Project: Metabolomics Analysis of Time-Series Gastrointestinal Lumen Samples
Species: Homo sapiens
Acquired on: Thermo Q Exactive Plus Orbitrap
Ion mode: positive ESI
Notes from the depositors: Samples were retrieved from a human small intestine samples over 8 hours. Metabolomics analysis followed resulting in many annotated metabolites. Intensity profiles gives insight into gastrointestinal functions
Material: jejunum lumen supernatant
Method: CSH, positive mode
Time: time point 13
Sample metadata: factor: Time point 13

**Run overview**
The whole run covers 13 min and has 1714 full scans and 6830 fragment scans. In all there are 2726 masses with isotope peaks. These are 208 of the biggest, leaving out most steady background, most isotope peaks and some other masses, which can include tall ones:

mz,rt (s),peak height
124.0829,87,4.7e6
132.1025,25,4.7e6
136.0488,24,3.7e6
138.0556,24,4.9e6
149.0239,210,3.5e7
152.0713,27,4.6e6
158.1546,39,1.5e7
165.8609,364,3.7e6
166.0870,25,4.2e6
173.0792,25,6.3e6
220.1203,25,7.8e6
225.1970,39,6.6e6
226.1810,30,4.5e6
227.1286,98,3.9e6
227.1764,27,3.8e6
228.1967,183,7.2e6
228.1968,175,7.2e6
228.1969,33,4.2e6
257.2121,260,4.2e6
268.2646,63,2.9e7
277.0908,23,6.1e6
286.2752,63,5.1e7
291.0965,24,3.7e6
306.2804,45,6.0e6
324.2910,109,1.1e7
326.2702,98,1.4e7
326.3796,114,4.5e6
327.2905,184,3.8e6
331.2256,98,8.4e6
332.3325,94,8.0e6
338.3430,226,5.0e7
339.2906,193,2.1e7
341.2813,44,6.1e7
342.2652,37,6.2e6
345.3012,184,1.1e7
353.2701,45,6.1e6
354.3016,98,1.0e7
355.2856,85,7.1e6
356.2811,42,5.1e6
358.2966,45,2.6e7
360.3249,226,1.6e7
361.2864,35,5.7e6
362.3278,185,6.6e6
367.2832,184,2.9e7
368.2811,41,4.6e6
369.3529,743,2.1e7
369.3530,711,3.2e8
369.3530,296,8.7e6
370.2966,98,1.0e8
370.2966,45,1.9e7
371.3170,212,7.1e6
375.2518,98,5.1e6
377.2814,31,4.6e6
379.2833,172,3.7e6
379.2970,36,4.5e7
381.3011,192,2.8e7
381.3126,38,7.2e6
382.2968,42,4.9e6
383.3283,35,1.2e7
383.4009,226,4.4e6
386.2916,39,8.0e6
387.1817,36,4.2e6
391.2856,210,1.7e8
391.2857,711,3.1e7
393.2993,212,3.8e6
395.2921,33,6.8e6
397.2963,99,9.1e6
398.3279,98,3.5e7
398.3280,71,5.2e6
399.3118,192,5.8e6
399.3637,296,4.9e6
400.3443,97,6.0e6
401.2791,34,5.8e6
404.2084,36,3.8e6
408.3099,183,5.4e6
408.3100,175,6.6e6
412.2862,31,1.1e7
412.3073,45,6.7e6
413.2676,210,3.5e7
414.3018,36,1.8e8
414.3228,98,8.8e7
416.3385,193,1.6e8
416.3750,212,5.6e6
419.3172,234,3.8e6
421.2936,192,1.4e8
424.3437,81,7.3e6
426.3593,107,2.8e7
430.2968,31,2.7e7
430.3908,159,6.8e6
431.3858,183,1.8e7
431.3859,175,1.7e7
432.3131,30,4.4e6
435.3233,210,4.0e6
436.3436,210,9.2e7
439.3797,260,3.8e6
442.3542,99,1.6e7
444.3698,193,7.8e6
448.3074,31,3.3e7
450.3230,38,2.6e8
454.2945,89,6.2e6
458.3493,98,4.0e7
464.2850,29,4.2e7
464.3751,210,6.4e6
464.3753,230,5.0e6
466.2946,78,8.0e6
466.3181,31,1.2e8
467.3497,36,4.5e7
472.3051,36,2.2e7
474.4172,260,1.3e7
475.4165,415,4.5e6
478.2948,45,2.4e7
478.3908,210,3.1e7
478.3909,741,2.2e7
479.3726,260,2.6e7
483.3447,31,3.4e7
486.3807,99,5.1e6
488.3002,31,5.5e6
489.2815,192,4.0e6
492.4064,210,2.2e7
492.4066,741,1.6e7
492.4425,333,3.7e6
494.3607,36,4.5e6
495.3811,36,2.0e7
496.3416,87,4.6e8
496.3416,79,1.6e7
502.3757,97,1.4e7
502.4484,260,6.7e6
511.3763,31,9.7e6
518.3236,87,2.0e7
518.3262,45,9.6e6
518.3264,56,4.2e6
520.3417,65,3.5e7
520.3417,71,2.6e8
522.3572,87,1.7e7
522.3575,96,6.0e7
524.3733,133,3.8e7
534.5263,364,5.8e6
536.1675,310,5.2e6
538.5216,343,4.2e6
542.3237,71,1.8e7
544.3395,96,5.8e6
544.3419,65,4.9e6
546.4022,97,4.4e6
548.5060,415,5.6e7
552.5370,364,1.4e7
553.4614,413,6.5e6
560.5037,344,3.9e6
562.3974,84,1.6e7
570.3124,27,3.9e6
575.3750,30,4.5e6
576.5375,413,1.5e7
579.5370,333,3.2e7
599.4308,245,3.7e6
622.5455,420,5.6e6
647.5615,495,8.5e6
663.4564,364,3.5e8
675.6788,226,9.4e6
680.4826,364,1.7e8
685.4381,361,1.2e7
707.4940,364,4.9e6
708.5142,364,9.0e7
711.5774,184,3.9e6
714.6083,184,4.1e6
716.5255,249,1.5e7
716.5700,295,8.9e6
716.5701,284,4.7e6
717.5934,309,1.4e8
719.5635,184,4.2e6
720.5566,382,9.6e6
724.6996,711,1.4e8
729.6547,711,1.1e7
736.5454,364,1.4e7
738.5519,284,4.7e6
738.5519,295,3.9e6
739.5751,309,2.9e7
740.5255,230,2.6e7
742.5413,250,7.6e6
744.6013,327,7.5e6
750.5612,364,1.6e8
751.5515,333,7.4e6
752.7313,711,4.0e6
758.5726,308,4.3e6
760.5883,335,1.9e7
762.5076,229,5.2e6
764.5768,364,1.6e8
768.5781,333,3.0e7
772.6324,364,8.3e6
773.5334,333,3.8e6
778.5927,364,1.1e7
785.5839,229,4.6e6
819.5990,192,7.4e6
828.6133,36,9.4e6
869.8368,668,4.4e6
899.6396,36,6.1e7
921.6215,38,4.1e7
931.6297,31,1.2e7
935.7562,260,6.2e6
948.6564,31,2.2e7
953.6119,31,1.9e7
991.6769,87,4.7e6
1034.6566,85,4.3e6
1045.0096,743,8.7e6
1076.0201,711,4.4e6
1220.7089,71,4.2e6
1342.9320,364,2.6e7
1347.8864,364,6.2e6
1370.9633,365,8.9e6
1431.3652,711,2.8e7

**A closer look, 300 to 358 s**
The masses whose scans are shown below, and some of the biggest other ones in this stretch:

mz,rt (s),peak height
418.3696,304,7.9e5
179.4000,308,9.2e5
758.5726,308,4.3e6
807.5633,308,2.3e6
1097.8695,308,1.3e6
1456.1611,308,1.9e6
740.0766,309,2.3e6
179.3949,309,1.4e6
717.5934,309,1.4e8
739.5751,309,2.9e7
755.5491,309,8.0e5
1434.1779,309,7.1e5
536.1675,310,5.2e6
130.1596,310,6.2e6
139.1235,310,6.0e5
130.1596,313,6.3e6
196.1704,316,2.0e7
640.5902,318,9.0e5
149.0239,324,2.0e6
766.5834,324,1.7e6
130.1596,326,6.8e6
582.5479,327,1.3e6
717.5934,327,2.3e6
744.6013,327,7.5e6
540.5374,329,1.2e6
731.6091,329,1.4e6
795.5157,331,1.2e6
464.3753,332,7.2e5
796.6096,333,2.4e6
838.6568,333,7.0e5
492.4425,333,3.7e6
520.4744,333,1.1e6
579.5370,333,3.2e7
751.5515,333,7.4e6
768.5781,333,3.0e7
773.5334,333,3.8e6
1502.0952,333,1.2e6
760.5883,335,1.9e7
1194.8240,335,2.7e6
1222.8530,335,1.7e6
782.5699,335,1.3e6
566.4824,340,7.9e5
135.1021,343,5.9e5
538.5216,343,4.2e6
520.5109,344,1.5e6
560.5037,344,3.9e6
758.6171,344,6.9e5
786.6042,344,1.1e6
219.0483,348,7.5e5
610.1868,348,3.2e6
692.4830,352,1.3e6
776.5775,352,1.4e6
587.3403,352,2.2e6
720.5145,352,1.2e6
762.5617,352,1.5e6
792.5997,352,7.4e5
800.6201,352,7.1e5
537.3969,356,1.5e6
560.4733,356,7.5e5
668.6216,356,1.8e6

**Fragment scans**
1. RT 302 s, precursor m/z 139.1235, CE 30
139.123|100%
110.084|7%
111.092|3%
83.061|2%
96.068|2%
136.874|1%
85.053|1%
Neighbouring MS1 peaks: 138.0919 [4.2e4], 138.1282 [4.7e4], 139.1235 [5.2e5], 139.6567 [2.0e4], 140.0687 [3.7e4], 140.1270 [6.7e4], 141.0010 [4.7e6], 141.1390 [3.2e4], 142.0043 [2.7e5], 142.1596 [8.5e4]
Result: Composition C8H15N2+; not identified further. (p = 1.00).
Annotated peaks: 83.061 C4H7N2+ (loss of C4H8) | 111.092 C6H11N2+ (loss of C2H4) | 139.123 C8H15N2+ (precursor)
Chance of each structure: 20% C4mim, CCCCn1cc[n+](C)c1 as [M]+ | 9% 5-butan-2-yl-2-methyl-1H-imidazole, CCC(C)c1cnc(C)[nH]1 as [M+H]+ | 5% 5-butan-2-yl-1-methylimidazole, CCC(C)c1cncn1C as [M+H]+ | 66% something else

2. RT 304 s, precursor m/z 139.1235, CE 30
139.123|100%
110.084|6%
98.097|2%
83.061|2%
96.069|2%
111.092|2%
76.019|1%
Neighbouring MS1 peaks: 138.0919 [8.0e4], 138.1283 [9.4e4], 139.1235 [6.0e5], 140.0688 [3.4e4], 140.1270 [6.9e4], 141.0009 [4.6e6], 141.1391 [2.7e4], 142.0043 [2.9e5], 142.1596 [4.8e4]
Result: Composition C8H15N2+; not identified further. (p = 1.00).
Annotated peaks: 83.061 C4H7N2+ (loss of C4H8) | 98.097 C6H12N+ (loss of C2H3N) | 111.092 C6H11N2+ (loss of C2H4) | 139.123 C8H15N2+ (precursor)

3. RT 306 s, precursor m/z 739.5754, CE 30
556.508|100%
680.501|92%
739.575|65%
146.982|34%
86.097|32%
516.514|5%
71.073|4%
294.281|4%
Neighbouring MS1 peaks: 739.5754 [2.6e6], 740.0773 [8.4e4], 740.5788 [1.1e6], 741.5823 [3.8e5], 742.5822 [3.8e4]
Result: Ion C40H81N2NaO6P+, likely [M+Na]+ of C40H81N2O6P; structure open. (p = 0.98). Likely class: Sphingolipids.
Annotated peaks: 86.097 C5H12N+ | 146.982 C2H5NaO4P+ | 516.514 C33H67NNaO+ | 556.508 C35H67NNaO2+ | 680.501 C37H72NNaO6P+ (loss of C3H9N) | 739.575 C40H81N2NaO6P+ (precursor)

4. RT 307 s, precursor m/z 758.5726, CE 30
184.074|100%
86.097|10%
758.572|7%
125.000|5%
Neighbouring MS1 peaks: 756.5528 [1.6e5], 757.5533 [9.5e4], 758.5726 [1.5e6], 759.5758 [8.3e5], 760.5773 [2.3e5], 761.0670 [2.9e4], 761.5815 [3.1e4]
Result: Lipid PC 34:2 (C42H80NO8P, [M+H]+); chains and positions are not fixed. (p = 0.99).
Annotated peaks: 86.097 C5H12N+ | 125.000 C2H6O4P+ | 184.074 C5H15NO4P+ | 758.572 C42H81NO8P+ (precursor)

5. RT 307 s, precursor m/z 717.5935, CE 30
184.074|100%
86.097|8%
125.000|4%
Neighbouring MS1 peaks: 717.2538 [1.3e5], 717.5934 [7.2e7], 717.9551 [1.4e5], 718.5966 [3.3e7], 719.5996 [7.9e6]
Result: Appears at about the same time as scan 3, and together they fit one molecule, C40H81N2O6P, as [M+Na]+ there and [M+H]+ here. SM 35:1;O2, C40H81N2O6P, [M+H]+; sphingomyelin by its class-specific fragments.
Annotated peaks: 86.097 C5H12N+ | 125.000 C2H6O4P+ | 184.074 C5H15NO4P+

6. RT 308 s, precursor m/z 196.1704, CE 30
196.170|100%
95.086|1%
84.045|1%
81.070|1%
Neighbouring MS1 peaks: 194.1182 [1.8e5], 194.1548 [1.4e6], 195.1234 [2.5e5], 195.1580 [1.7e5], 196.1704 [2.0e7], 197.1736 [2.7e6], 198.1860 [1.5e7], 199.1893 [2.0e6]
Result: Composition C12H22NO+; not identified further. (p = 1.00).
Annotated peaks: 81.070 C6H9+ | 84.045 C4H6NO+ | 95.086 C7H11+ | 196.170 C12H22NO+ (precursor)

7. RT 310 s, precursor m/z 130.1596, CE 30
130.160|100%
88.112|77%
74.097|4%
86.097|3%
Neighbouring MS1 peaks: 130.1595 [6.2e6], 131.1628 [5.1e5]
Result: Composition C8H20N+; not identified further. (p = 1.00).
Annotated peaks: 74.097 C4H12N+ (loss of C4H8) | 86.097 C5H12N+ (loss of C3H8) | 88.112 C5H14N+ (loss of C3H6) | 130.160 C8H20N+ (precursor)

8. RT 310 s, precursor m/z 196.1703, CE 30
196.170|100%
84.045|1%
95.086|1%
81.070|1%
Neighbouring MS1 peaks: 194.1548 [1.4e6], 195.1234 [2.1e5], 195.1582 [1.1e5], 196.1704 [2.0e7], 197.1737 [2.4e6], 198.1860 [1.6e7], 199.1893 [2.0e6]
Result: Composition C12H22NO+; not identified further. (p = 1.00).
Annotated peaks: 81.070 C6H9+ | 84.045 C4H6NO+ | 95.086 C7H11+ | 196.170 C12H22NO+ (precursor)

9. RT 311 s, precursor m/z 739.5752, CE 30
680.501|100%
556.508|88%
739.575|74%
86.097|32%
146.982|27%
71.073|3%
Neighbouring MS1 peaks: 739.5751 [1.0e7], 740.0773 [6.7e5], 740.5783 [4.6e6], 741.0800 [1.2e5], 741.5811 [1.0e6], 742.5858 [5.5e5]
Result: Elutes with scan 5, and together they fit one molecule, C40H81N2O6P, as [M+H]+ there and [M+Na]+ here. That would make the ion C40H81N2NaO6P+.
Annotated peaks: 86.097 C5H12N+ | 146.982 C2H5NaO4P+ | 556.508 C35H67NNaO2+ | 680.501 C37H72NNaO6P+ (loss of C3H9N) | 739.575 C40H81N2NaO6P+ (precursor)

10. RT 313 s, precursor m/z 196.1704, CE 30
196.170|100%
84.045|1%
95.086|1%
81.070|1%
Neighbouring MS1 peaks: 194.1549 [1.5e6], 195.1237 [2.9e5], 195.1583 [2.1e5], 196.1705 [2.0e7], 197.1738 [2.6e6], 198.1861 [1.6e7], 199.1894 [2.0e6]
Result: Composition C12H22NO+; not identified further. (p = 1.00).
Annotated peaks: 81.070 C6H9+ | 84.045 C4H6NO+ | 95.086 C7H11+ | 196.170 C12H22NO+ (precursor)

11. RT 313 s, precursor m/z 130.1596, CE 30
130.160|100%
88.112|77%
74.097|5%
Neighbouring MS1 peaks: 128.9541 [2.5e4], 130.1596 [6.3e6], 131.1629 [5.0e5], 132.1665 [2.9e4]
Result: Composition C8H20N+; not identified further. (p = 1.00). Likely class: Organonitrogen compounds.
Annotated peaks: 74.097 C4H12N+ (loss of C4H8) | 88.112 C5H14N+ (loss of C3H6) | 130.160 C8H20N+ (precursor)

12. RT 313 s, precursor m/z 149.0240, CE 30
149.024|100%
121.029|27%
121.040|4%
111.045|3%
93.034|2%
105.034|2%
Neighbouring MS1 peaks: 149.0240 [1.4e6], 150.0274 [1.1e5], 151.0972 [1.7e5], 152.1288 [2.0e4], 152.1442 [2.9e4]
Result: Composition C8H5O3+; not identified further. Possibly formed in the source. (p = 1.00).
Annotated peaks: 93.034 C6H5O+ (loss of C2O2) | 105.034 C7H5O+ (loss of CO2) | 121.029 C7H5O2+ (loss of CO) | 149.024 C8H5O3+ (precursor)

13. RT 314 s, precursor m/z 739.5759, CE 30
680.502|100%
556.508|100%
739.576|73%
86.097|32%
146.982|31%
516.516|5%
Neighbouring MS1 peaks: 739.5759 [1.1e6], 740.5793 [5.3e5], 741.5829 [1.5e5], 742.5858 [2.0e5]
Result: Appears at about the same time as scan 5, and the two masses fit one molecule, C40H81N2O6P, as [M+H]+ there and [M+Na]+ here. That would make the ion C40H81N2NaO6P+.
Annotated peaks: 86.097 C5H12N+ | 146.982 C2H5NaO4P+ | 516.516 C35H66NO+ | 556.508 C35H67NNaO2+ | 680.502 C37H72NNaO6P+ (loss of C3H9N) | 739.576 C40H81N2NaO6P+ (precursor)

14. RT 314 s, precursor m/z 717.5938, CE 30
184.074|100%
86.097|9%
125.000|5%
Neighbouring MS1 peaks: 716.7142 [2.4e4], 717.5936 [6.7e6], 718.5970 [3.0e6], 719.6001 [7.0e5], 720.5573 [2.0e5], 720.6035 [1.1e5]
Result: Appears at about the same time as scan 3, and together they fit one molecule, C40H81N2O6P, as [M+Na]+ there and [M+H]+ here. Lipid: SM 35:1;O2 (C40H81N2O6P, [M+H]+).
Annotated peaks: 86.097 C5H12N+ | 125.000 C2H6O4P+ | 184.074 C5H15NO4P+

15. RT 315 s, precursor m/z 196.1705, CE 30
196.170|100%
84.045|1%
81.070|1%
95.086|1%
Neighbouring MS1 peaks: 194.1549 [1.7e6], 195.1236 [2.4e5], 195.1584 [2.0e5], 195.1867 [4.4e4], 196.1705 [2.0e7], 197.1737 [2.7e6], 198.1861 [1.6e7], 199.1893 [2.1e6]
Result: Composition C12H22NO+; not identified further. (p = 1.00).
Annotated peaks: 81.070 C6H9+ | 84.045 C4H6NO+ | 95.086 C7H11+ | 196.170 C12H22NO+ (precursor)

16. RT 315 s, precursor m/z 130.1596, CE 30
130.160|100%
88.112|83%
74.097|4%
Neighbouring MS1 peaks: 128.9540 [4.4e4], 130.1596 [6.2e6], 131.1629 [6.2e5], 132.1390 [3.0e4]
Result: Composition C8H20N+; not identified further. (p = 1.00).
Annotated peaks: 74.097 C4H12N+ (loss of C4H8) | 88.112 C5H14N+ (loss of C3H6) | 130.160 C8H20N+ (precursor)

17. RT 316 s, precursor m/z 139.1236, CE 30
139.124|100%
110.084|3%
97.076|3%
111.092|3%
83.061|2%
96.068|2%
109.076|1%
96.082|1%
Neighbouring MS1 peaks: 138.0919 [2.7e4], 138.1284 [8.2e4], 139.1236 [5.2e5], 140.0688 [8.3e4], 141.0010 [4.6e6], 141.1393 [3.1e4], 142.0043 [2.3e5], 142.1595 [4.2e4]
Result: Ion C8H15N2+, likely [M+H]+ of C8H14N2; structure open. (p = 0.85).
Annotated peaks: 83.061 C4H7N2+ (loss of C4H8) | 96.082 C6H10N+ (loss of C2H5N) | 97.076 C5H9N2+ (loss of C3H6) | 109.076 C6H9N2+ (loss of C2H6) | 111.092 C6H11N2+ (loss of C2H4) | 139.124 C8H15N2+ (precursor)

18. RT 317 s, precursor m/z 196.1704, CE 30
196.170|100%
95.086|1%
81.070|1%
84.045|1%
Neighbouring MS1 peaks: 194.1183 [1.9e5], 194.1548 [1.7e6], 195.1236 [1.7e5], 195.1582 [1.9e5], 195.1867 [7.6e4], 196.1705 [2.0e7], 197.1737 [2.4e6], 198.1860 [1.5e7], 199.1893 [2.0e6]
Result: Composition C12H22NO+; not identified further. (p = 1.00).
Annotated peaks: 81.070 C6H9+ | 84.045 C4H6NO+ | 95.086 C7H11+ | 196.170 C12H22NO+ (precursor)

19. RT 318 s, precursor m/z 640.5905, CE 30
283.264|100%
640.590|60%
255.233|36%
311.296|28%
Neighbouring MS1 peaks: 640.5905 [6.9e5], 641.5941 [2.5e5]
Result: Tentative composition C39H78NO5+.
Annotated peaks: 255.233 C16H31O2+ | 283.264 C18H35O2+ | 311.296 C20H39O2+ | 640.590 C39H78NO5+ (precursor)

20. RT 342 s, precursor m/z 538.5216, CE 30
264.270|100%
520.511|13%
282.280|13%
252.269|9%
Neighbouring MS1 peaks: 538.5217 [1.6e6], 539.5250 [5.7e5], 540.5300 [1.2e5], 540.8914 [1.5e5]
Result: Cer 18:1;O2/16:0, C34H67NO3, [M+H]+; ceramide by its class-specific fragments.
Annotated peaks: 252.269 C17H34N+ | 264.270 C18H34N+ | 282.280 C18H36NO+ | 520.511 C34H66NO2+ (loss of H2O)

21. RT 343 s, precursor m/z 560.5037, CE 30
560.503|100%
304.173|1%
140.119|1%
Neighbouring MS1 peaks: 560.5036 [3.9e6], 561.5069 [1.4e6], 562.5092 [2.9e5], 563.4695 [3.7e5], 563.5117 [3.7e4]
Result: Comes out with scan 20, and together they fit one molecule, C34H67NO3, as [M+H]+ there and [M+Na]+ here. So this ion is probably C34H67NNaO3+.

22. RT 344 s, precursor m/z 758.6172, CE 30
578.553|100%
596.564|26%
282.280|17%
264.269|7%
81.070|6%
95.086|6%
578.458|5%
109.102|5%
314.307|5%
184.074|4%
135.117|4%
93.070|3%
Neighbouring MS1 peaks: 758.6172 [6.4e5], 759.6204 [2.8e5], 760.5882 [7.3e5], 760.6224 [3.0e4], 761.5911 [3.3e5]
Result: A weak lead: HexCer 37:1;O3, C43H83NO9, [M+H]+. (p = 0.62).
Annotated peaks: 81.070 C6H9+ | 95.086 C7H11+ | 109.102 C8H13+ | 264.269 C18H34N+ | 282.280 C18H36NO+ | 314.307 C19H40NO2+ | 578.553 C37H72NO3+ | 596.564 C37H74NO4+

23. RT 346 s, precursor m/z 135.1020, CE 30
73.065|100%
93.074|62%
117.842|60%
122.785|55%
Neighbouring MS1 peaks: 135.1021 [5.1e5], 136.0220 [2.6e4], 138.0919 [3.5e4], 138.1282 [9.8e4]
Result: Ion C6H15O3+, likely [M+H]+ of C6H14O3; structure open. Some main peaks are unassigned, so the spectrum may be mixed.

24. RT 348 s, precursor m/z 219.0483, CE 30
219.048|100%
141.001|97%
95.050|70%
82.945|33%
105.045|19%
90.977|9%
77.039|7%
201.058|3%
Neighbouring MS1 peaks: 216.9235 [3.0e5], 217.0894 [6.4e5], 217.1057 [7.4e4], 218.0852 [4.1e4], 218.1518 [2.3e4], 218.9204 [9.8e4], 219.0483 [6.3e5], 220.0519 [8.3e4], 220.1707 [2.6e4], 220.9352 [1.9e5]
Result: Likely Diphenylsulfone, O=S(=O)(c1ccccc1)c1ccccc1 (C12H10O2S, [M+H]+). (p = 0.87). Likely class: Benzene and substituted derivatives.
Annotated peaks: 77.039 C6H5+ phenyl | 95.050 C6H7O+ | 141.001 C6H5O2S+ from *S(=O)(=O)c1ccccc1 | 219.048 C12H11O2S+ (precursor)
Chance of each structure for C12H10O2S [M+H]+: 87% Diphenylsulfone, O=S(=O)(c1ccccc1)c1ccccc1 | 13% something else

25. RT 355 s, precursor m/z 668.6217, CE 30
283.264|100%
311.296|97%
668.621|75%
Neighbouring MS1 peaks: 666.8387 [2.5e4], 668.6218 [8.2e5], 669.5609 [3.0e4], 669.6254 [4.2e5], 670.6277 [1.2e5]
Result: Composition C41H82NO5+; not identified further. (p = 0.96).
Annotated peaks: 283.264 C18H35O2+ | 311.296 C20H39O2+ | 668.621 C41H82NO5+ (precursor)

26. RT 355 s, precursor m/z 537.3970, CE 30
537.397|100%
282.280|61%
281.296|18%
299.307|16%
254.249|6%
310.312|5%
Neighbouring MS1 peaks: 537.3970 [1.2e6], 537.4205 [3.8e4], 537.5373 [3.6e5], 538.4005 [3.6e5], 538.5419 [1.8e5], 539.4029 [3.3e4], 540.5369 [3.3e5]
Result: Formula candidates: C26H58N4O3PS+, score 0.28.

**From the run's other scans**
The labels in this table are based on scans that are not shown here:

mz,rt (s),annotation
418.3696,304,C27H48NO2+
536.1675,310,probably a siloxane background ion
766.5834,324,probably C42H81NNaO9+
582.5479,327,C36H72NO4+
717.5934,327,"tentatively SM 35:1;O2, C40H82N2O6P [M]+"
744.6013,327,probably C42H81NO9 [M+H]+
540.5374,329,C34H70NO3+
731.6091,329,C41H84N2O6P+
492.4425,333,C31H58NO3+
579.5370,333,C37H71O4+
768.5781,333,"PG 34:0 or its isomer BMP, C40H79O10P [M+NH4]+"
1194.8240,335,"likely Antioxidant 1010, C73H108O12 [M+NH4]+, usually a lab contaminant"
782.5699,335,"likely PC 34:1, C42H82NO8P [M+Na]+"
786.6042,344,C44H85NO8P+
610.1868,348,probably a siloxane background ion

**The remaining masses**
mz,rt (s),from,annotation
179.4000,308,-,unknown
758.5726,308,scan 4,"PC 34:2, C42H80NO8P [M+H]+"
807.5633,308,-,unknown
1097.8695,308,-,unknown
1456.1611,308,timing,probably [2M+Na]+ of the molecule that gives 717.5934 (SM 35:1;O2)
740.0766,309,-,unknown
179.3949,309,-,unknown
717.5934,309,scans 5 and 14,"SM 35:1;O2, C40H81N2O6P [M+H]+"
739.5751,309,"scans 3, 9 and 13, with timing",probably [M+Na]+ of the molecule that gives 717.5934 (SM 35:1;O2)
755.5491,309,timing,probably [M+K]+ of the molecule that gives 717.5934 (SM 35:1;O2)
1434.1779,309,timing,probably [2M+H]+ of the molecule that gives 717.5934 (SM 35:1;O2)
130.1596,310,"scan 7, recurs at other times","C8H20N+ (perhaps background, or a peak's tail)"
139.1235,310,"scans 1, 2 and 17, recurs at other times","probably C8H14N2 [M+H]+ (perhaps background, or a peak's tail)"
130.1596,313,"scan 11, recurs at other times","C8H20N+ (perhaps background, or a peak's tail)"
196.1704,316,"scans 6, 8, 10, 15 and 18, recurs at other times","C12H22NO+ (perhaps background, or a peak's tail)"
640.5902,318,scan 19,tentatively C39H78NO5+
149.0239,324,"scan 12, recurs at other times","C8H5O3+ (perhaps background, or a peak's tail)"
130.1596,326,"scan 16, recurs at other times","C8H20N+ (perhaps background, or a peak's tail)"
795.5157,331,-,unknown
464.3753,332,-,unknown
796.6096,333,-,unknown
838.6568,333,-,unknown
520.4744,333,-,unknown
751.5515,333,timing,probably [M+H]+ of the molecule that gives 768.5781 (PG 34:0 or its isomer BMP)
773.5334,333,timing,probably [M+Na]+ of the molecule that gives 768.5781 (PG 34:0 or its isomer BMP)
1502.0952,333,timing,probably [2M+H]+ of the molecule that gives 768.5781 (PG 34:0 or its isomer BMP)
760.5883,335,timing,probably [M+H]+ of the molecule that gives 782.5699 (likely PC 34:1)
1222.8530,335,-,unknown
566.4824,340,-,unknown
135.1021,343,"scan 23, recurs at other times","probably C6H14O3 [M+H]+ (the spectrum may be mixed) (perhaps background, or a peak's tail)"
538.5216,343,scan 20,"Cer 18:1;O2/16:0, C34H67NO3 [M+H]+"
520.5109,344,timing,probably [M+H-H2O]+ of the molecule that gives 538.5216 (Cer 18:1;O2/16:0)
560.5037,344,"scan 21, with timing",probably [M+Na]+ of the molecule that gives 538.5216 (Cer 18:1;O2/16:0)
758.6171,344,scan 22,"tentatively HexCer 37:1;O3, C43H83NO9 [M+H]+"
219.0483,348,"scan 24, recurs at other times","likely Diphenylsulfone, C12H10O2S [M+H]+, usually a lab contaminant (perhaps background, or a peak's tail)"
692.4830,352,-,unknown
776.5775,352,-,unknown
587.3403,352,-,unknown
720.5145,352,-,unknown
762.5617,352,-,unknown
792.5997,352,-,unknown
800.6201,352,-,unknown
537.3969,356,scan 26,unknown
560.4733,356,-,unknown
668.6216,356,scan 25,C41H82NO5+

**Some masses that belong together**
- At 309 s, 5 masses probably come from one molecule, SM 35:1;O2 (C40H81N2O6P): 717.5934 [M+H]+, 739.5751 [M+Na]+, 755.5491 [M+K]+, 1434.1779 [2M+H]+ and 1456.1611 [2M+Na]+.
- At 333 s, 4 masses probably come from one molecule, PG 34:0 or its isomer BMP (C40H79O10P): 768.5781 [M+NH4]+, 751.5515 [M+H]+, 773.5334 [M+Na]+ and 1502.0952 [2M+H]+.
- At 335 s, 2 masses probably come from one molecule, likely PC 34:1 (C42H82NO8P): 782.5699 [M+Na]+ and 760.5883 [M+H]+.
- At 343 s, 3 masses probably come from one molecule, Cer 18:1;O2/16:0 (C34H67NO3): 538.5216 [M+H]+, 560.5037 [M+Na]+ and 520.5109 [M+H-H2O]+.